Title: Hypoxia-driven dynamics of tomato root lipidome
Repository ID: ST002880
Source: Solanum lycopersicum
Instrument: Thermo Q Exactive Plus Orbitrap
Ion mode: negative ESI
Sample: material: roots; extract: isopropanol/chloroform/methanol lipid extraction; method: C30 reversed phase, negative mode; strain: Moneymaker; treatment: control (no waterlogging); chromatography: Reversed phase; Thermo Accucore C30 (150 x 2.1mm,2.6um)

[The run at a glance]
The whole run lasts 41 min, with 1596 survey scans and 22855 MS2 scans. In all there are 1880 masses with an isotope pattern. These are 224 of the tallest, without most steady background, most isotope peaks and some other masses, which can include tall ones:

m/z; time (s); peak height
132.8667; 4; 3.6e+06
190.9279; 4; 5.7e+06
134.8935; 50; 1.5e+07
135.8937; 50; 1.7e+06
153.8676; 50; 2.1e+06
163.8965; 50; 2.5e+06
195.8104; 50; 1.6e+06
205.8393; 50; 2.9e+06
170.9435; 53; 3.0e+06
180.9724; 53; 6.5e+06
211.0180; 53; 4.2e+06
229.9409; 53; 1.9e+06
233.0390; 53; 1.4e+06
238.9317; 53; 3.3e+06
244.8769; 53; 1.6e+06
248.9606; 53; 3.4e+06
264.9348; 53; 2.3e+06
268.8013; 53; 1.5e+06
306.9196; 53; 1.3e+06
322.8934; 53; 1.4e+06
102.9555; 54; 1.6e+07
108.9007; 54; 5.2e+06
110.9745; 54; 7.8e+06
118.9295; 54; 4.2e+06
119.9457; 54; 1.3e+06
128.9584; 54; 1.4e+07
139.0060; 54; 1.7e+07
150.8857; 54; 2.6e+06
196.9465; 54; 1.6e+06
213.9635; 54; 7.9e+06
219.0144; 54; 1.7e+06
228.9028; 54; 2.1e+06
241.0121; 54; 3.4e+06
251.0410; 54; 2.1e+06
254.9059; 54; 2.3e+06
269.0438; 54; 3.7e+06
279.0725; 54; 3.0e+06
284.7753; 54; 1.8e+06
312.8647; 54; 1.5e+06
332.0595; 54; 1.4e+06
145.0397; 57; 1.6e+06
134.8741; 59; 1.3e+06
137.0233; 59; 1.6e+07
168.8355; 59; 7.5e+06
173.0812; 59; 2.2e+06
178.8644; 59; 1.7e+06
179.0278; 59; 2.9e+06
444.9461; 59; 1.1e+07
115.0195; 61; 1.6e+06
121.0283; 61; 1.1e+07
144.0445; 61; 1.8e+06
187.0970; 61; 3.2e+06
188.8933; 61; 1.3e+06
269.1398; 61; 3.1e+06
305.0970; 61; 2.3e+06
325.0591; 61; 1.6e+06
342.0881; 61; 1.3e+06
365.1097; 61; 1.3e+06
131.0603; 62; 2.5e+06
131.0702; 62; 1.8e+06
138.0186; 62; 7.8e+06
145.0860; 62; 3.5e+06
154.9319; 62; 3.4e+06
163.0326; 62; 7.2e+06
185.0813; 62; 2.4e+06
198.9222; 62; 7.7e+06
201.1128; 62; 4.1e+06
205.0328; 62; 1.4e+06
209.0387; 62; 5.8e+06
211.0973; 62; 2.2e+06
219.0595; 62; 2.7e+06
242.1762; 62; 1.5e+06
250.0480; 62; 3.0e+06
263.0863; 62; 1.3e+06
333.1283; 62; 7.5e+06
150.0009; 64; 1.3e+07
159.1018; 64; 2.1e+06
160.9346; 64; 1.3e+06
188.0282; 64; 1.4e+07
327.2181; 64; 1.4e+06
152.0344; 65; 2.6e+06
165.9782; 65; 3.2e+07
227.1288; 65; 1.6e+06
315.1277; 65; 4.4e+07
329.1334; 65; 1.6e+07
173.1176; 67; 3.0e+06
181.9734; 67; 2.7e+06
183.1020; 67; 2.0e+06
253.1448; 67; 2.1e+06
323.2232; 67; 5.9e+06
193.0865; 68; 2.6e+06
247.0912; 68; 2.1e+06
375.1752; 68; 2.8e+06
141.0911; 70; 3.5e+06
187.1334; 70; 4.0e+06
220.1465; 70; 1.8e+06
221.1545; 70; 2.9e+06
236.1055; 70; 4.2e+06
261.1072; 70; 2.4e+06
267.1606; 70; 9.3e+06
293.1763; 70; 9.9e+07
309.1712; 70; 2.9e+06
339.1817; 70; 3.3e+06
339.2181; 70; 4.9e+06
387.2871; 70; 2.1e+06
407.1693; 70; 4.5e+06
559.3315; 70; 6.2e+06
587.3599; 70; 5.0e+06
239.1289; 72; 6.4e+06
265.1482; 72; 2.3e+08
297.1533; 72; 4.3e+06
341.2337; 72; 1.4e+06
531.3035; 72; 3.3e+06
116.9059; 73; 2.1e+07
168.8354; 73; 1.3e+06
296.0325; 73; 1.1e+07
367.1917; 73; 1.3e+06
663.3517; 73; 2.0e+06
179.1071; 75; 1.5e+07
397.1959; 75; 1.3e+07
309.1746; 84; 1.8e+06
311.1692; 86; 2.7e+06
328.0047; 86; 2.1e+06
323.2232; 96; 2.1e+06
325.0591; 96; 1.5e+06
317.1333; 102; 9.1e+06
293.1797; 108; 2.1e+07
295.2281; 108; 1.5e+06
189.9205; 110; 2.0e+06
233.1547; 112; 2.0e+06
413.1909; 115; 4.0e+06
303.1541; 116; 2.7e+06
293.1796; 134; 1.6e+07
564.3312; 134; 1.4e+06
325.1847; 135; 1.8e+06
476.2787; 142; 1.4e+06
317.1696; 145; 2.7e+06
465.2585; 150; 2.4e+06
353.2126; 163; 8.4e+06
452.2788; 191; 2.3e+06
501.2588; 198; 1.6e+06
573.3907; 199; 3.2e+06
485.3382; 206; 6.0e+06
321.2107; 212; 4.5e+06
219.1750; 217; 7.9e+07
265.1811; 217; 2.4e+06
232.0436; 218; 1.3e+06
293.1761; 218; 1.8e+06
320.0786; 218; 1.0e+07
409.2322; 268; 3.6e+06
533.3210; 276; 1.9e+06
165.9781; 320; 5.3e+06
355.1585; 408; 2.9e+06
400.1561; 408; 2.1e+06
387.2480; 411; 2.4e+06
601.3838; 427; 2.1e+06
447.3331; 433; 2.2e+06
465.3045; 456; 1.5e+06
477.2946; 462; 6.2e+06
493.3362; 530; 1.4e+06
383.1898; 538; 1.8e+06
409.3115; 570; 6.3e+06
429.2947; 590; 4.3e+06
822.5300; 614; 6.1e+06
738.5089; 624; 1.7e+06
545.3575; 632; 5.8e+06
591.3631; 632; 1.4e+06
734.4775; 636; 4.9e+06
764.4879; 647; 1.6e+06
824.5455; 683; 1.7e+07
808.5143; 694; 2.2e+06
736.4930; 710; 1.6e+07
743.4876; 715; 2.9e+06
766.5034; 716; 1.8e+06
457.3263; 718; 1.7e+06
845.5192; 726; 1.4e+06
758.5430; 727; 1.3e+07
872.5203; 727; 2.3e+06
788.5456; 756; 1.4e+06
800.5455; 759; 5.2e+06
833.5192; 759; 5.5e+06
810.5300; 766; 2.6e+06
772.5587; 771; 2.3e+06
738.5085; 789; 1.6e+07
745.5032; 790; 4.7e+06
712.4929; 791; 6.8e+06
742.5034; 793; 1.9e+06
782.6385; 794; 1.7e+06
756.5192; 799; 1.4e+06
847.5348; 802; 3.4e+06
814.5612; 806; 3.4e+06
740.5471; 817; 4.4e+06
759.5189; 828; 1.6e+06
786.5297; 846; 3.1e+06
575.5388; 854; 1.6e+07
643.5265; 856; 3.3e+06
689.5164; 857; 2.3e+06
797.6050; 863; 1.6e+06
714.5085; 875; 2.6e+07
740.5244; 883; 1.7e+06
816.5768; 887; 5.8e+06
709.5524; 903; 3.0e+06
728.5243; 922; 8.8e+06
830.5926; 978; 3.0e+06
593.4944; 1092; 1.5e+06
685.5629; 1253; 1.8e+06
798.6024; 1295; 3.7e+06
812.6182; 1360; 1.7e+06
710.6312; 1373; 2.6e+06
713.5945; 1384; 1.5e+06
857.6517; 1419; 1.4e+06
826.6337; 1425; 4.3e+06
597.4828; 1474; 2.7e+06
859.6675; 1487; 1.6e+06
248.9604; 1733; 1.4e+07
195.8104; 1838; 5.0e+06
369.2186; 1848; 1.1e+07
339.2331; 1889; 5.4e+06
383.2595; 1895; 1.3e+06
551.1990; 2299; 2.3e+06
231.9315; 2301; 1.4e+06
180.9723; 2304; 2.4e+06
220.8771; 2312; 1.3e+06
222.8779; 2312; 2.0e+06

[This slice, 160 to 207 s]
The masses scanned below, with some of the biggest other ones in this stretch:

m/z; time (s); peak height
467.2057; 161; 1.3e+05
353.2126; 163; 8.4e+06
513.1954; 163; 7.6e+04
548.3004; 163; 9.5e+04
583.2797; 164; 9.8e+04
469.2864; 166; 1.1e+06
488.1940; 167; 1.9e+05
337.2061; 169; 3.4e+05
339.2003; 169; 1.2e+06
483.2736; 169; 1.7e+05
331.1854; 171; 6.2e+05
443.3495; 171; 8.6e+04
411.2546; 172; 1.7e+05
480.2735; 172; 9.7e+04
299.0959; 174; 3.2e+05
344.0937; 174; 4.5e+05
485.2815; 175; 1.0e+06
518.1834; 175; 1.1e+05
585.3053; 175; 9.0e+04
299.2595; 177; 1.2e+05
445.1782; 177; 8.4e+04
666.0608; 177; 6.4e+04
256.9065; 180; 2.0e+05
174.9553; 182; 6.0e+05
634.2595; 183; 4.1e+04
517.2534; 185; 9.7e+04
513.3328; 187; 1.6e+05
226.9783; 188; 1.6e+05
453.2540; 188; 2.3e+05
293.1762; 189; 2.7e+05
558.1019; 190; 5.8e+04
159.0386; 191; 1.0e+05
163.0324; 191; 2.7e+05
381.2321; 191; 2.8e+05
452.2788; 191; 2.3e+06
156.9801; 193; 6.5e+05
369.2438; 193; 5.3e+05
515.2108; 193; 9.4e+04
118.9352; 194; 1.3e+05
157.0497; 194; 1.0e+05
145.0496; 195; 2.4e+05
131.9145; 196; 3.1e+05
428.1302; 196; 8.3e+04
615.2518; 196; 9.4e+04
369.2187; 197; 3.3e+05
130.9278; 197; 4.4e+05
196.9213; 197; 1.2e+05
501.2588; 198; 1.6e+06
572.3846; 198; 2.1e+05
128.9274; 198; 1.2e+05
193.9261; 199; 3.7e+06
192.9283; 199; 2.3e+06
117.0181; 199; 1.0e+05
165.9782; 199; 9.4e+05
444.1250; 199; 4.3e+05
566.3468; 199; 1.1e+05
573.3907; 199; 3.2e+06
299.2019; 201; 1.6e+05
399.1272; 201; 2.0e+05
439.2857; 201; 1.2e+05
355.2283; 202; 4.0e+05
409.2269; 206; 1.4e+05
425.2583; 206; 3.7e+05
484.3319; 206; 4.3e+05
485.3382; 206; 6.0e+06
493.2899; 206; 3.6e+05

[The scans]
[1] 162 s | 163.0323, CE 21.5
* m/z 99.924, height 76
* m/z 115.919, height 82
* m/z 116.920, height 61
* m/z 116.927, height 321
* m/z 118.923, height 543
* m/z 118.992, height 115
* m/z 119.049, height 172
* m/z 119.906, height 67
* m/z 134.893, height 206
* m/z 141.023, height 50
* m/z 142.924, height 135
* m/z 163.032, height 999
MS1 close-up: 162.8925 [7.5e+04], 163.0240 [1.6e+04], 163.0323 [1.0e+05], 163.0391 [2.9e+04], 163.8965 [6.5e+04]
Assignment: Likely inorganic or metal-containing ion. The spectrum may be mixed.

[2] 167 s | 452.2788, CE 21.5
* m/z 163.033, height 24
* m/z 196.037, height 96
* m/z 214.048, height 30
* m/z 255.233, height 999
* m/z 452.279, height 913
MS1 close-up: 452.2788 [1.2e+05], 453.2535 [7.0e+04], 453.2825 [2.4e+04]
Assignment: lysophosphatidylethanolamine; LPE 16:0; C21H44NO7P; [M-H]-.
Annotated peaks: 452.279 precursor; 255.233 C16H31O2-

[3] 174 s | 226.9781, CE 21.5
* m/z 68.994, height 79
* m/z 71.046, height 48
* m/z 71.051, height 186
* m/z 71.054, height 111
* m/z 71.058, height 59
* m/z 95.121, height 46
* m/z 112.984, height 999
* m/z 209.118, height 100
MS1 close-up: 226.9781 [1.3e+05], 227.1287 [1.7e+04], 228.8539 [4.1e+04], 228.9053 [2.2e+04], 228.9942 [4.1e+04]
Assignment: Likely inorganic or metal-containing ion. This scan alone may not settle the call.

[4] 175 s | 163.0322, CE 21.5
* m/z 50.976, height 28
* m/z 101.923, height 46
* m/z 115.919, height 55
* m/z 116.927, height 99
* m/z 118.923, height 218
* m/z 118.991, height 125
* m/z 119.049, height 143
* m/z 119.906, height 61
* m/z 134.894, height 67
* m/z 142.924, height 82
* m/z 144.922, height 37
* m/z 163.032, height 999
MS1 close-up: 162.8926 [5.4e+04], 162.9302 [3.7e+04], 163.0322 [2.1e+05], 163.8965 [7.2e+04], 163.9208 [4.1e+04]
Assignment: Likely inorganic or metal-containing ion.

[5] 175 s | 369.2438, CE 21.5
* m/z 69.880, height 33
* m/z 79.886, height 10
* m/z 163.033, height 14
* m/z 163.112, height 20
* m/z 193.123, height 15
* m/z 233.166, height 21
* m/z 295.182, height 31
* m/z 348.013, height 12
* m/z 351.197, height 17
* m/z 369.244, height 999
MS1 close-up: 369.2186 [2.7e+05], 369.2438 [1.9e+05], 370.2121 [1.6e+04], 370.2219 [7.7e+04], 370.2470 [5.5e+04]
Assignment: Ion formula C24H33O3-; adduct and structure open. This scan alone may not settle the call. The spectrum may be mixed.

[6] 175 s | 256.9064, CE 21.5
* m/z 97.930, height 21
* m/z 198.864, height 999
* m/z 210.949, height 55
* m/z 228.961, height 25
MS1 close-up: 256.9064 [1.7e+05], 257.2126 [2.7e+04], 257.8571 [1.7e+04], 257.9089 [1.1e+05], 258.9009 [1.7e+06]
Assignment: Likely inorganic or metal-containing ion. This scan alone may not settle the call.

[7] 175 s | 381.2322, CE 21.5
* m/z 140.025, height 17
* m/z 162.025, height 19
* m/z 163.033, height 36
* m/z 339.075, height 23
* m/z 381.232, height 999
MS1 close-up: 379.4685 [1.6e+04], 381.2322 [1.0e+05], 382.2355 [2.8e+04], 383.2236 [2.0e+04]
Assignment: Ion formula probably C18H37O6S-. This ion alone may not settle the call.

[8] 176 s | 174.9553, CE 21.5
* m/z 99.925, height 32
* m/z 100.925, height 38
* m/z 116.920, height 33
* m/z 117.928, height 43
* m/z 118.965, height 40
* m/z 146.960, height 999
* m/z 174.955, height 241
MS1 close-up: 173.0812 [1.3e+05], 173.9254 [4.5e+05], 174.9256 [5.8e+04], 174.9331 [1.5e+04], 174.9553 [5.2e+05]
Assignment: Likely inorganic or metal-containing ion.

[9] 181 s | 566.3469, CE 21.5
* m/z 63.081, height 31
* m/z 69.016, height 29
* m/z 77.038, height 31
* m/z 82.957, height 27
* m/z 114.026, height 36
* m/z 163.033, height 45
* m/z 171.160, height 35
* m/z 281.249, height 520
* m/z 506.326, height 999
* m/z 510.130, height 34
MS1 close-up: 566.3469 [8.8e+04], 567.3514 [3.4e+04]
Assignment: Lipid: LPC 18:1 (C26H52NO7P, [M+HCOO]-).
Annotated peaks: 506.326 C25H49NO7P- (C2H4O2 lost); 281.249 C18H33O2-

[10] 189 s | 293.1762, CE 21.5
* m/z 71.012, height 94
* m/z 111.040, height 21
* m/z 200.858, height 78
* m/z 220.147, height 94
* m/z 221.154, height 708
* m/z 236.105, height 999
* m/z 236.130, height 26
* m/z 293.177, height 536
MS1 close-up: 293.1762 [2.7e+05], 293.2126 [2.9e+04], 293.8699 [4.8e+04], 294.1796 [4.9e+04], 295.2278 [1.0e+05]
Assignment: Ion formula C17H25O4-; adduct and structure open.
Annotated peaks: 293.177 precursor; 236.105 C13H16O4-•; 221.154 C14H21O2- (C3H4O2 lost)

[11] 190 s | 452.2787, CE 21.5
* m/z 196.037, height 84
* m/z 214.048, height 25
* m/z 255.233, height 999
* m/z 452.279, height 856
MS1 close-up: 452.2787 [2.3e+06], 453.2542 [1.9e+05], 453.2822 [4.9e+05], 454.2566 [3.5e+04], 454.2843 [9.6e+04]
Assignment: Likely the lipid LPE 16:0 (C21H44NO7P, [M-H]-).
Annotated peaks: 452.279 precursor; 255.233 C16H31O2-; 196.037 C5H11NO5P-

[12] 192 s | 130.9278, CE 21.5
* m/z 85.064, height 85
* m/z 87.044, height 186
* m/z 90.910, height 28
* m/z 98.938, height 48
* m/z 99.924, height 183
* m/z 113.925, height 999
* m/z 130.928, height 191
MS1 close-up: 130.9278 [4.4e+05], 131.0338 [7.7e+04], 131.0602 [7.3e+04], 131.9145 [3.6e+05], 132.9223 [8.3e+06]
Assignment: Likely inorganic or metal-containing ion.

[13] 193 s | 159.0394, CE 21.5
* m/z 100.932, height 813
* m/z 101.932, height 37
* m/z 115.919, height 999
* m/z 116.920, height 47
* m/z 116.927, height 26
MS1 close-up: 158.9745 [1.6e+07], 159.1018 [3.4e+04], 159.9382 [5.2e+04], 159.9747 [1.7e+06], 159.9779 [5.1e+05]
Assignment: Likely inorganic or metal-containing ion. The spectrum may be mixed.

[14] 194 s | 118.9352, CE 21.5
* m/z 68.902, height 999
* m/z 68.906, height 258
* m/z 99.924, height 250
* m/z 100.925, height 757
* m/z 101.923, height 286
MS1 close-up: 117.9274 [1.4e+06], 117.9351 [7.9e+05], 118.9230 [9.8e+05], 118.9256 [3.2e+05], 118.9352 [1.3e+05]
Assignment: Likely inorganic or metal-containing ion. The spectrum may be mixed.

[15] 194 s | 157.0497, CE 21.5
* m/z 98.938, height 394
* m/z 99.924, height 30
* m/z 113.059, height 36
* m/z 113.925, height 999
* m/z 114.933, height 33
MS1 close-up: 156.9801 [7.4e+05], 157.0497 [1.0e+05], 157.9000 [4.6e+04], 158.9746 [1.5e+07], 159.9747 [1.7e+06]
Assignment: Likely inorganic or metal-containing ion. The spectrum may be mixed.

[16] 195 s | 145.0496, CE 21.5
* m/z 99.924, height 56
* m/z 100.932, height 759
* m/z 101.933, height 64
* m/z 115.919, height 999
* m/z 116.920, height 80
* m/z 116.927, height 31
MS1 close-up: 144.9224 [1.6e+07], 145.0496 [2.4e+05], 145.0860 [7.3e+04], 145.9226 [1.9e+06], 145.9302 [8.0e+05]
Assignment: Likely inorganic or metal-containing ion. The spectrum may be mixed.

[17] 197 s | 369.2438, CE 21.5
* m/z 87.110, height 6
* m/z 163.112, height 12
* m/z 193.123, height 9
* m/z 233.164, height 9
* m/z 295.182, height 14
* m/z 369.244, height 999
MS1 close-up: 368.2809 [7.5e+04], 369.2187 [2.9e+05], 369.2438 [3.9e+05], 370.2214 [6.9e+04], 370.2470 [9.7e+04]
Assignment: Ion formula probably C24H33O3-.

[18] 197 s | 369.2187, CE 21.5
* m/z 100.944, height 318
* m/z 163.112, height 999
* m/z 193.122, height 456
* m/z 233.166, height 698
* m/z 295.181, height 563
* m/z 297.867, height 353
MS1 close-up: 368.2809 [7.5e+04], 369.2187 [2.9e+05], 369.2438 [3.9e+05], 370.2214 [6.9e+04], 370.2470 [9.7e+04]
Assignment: Ion formula probably C22H29N2O3-. The spectrum may be mixed.
Annotated peaks: 295.181 C19H23N2O- (C3H6O2 lost); 233.166 C14H21N2O-; 163.112 C11H15O-

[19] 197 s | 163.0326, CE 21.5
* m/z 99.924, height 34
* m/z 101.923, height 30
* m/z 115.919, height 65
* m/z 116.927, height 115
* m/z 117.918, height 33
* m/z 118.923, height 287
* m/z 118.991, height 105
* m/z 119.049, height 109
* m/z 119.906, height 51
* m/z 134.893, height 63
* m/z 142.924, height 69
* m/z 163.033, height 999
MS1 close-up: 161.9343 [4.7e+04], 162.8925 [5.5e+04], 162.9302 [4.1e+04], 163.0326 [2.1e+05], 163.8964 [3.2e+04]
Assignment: Likely inorganic or metal-containing ion.

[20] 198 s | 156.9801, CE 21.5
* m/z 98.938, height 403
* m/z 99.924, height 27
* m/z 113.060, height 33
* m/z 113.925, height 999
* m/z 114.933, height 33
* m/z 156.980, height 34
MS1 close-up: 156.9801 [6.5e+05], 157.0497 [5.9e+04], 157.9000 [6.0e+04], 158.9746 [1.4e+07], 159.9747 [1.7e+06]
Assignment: Likely inorganic or metal-containing ion.

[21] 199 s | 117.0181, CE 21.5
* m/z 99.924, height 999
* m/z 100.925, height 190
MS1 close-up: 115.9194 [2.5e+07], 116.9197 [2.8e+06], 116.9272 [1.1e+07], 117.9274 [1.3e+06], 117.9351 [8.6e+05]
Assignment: Likely inorganic or metal-containing ion. This scan alone may not settle the call. The spectrum may be mixed.

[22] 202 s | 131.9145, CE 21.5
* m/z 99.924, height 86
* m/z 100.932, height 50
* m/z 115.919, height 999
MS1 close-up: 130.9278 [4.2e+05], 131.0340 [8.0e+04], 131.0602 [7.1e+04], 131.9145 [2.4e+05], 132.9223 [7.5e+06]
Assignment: Likely inorganic or metal-containing ion. This scan alone may not settle the call.

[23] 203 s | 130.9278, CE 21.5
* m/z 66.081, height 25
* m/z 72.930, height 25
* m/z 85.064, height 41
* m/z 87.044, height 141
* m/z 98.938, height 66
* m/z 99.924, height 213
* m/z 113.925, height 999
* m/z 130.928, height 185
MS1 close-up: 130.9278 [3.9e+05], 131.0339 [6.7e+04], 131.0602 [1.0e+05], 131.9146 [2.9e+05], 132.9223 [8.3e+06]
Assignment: Likely inorganic or metal-containing ion.

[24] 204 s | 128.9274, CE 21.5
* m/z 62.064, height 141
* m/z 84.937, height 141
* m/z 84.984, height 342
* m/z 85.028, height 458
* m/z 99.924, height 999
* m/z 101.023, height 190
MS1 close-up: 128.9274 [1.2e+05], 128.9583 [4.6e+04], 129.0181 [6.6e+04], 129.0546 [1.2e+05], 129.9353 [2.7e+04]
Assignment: Likely inorganic or metal-containing ion. The spectrum may be mixed.

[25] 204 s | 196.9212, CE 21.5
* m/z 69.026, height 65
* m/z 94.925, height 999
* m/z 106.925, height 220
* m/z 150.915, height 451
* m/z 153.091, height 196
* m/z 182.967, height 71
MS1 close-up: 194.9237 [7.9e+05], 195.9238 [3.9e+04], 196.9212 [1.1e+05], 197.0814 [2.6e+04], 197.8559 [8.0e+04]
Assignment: Likely inorganic or metal-containing ion. This scan alone may not settle the call.

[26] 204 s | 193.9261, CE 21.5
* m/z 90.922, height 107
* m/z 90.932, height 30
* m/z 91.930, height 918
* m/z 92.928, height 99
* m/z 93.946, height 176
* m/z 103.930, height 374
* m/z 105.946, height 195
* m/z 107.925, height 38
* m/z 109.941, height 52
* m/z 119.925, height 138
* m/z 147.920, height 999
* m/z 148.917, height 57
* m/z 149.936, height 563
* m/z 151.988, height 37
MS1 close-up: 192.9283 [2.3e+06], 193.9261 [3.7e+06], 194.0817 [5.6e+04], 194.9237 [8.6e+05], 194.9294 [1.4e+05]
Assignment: Likely inorganic or metal-containing ion.

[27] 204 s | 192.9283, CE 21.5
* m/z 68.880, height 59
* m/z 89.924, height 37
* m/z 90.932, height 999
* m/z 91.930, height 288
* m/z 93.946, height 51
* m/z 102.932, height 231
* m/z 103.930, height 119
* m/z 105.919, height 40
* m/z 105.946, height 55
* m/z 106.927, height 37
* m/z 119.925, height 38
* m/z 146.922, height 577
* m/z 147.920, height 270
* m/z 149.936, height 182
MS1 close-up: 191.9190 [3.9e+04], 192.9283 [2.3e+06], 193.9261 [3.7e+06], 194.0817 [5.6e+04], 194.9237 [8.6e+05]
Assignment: Likely inorganic or metal-containing ion.

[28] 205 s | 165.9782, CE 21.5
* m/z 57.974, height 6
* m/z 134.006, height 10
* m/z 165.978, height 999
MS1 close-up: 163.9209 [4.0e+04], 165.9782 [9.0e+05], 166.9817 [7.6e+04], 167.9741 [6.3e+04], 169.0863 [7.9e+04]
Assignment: Likely inorganic or metal-containing ion. This scan alone may not settle the call.

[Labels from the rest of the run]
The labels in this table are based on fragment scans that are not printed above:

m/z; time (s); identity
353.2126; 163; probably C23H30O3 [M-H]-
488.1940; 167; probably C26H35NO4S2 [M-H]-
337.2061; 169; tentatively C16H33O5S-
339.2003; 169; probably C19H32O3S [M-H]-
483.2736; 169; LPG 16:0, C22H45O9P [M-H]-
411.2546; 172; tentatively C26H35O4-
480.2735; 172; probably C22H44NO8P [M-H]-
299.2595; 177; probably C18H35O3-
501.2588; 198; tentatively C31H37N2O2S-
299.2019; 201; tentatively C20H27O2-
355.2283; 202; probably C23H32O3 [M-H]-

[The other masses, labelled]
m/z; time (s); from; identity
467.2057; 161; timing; probably [M+CF3COO]- of the molecule that gives 353.2126 (C23H30O3)
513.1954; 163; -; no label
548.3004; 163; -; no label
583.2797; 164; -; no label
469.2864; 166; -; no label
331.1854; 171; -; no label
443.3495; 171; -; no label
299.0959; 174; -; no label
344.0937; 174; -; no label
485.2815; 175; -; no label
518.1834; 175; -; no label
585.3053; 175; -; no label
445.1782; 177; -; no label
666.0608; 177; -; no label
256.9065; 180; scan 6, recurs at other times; probably an inorganic or metal-containing ion (perhaps background, or a peak's tail)
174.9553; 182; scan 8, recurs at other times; probably an inorganic or metal-containing ion (perhaps background, or a peak's tail)
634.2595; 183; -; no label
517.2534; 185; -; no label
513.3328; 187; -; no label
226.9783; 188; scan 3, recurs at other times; probably an inorganic or metal-containing ion (perhaps background, or a peak's tail)
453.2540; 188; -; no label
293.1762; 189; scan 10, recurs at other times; C17H25O4- (perhaps background, or a peak's tail)
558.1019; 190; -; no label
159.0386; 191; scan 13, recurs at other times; probably an inorganic or metal-containing ion (perhaps background, or a peak's tail)
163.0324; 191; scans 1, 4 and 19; probably an inorganic or metal-containing ion
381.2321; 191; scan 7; tentatively C18H37O6S-
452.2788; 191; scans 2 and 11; LPE 16:0, C21H44NO7P [M-H]-
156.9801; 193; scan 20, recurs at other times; probably an inorganic or metal-containing ion (perhaps background, or a peak's tail)
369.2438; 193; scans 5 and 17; probably C24H33O3- (the spectrum may be mixed)
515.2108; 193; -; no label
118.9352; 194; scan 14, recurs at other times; probably an inorganic or metal-containing ion (perhaps background, or a peak's tail)
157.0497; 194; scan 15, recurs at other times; probably an inorganic or metal-containing ion (perhaps background, or a peak's tail)
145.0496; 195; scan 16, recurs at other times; probably an inorganic or metal-containing ion (perhaps background, or a peak's tail)
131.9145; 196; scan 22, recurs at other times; probably an inorganic or metal-containing ion (perhaps background, or a peak's tail)
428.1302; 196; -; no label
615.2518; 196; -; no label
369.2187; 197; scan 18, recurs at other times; tentatively C22H29N2O3- (the spectrum may be mixed) (perhaps background, or a peak's tail)
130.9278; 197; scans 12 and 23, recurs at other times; probably an inorganic or metal-containing ion (perhaps background, or a peak's tail)
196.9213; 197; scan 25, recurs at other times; probably an inorganic or metal-containing ion (perhaps background, or a peak's tail)
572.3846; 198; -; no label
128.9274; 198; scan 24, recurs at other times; probably an inorganic or metal-containing ion (perhaps background, or a peak's tail)
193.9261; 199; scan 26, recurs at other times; probably an inorganic or metal-containing ion (perhaps background, or a peak's tail)
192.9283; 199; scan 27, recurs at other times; probably an inorganic or metal-containing ion (perhaps background, or a peak's tail)
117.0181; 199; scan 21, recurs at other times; probably an inorganic or metal-containing ion (perhaps background, or a peak's tail)
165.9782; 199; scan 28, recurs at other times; probably an inorganic or metal-containing ion (perhaps background, or a peak's tail)
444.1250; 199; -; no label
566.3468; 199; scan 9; LPC 18:1, C26H52NO7P [M+HCOO]-
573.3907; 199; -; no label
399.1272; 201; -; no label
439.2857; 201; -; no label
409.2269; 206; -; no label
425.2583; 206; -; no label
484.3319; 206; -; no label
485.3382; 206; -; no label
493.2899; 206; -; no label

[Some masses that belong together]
- At 163 s, 2 masses probably come from one molecule, C23H30O3: 353.2126 [M-H]- and 467.2057 [M+CF3COO]-.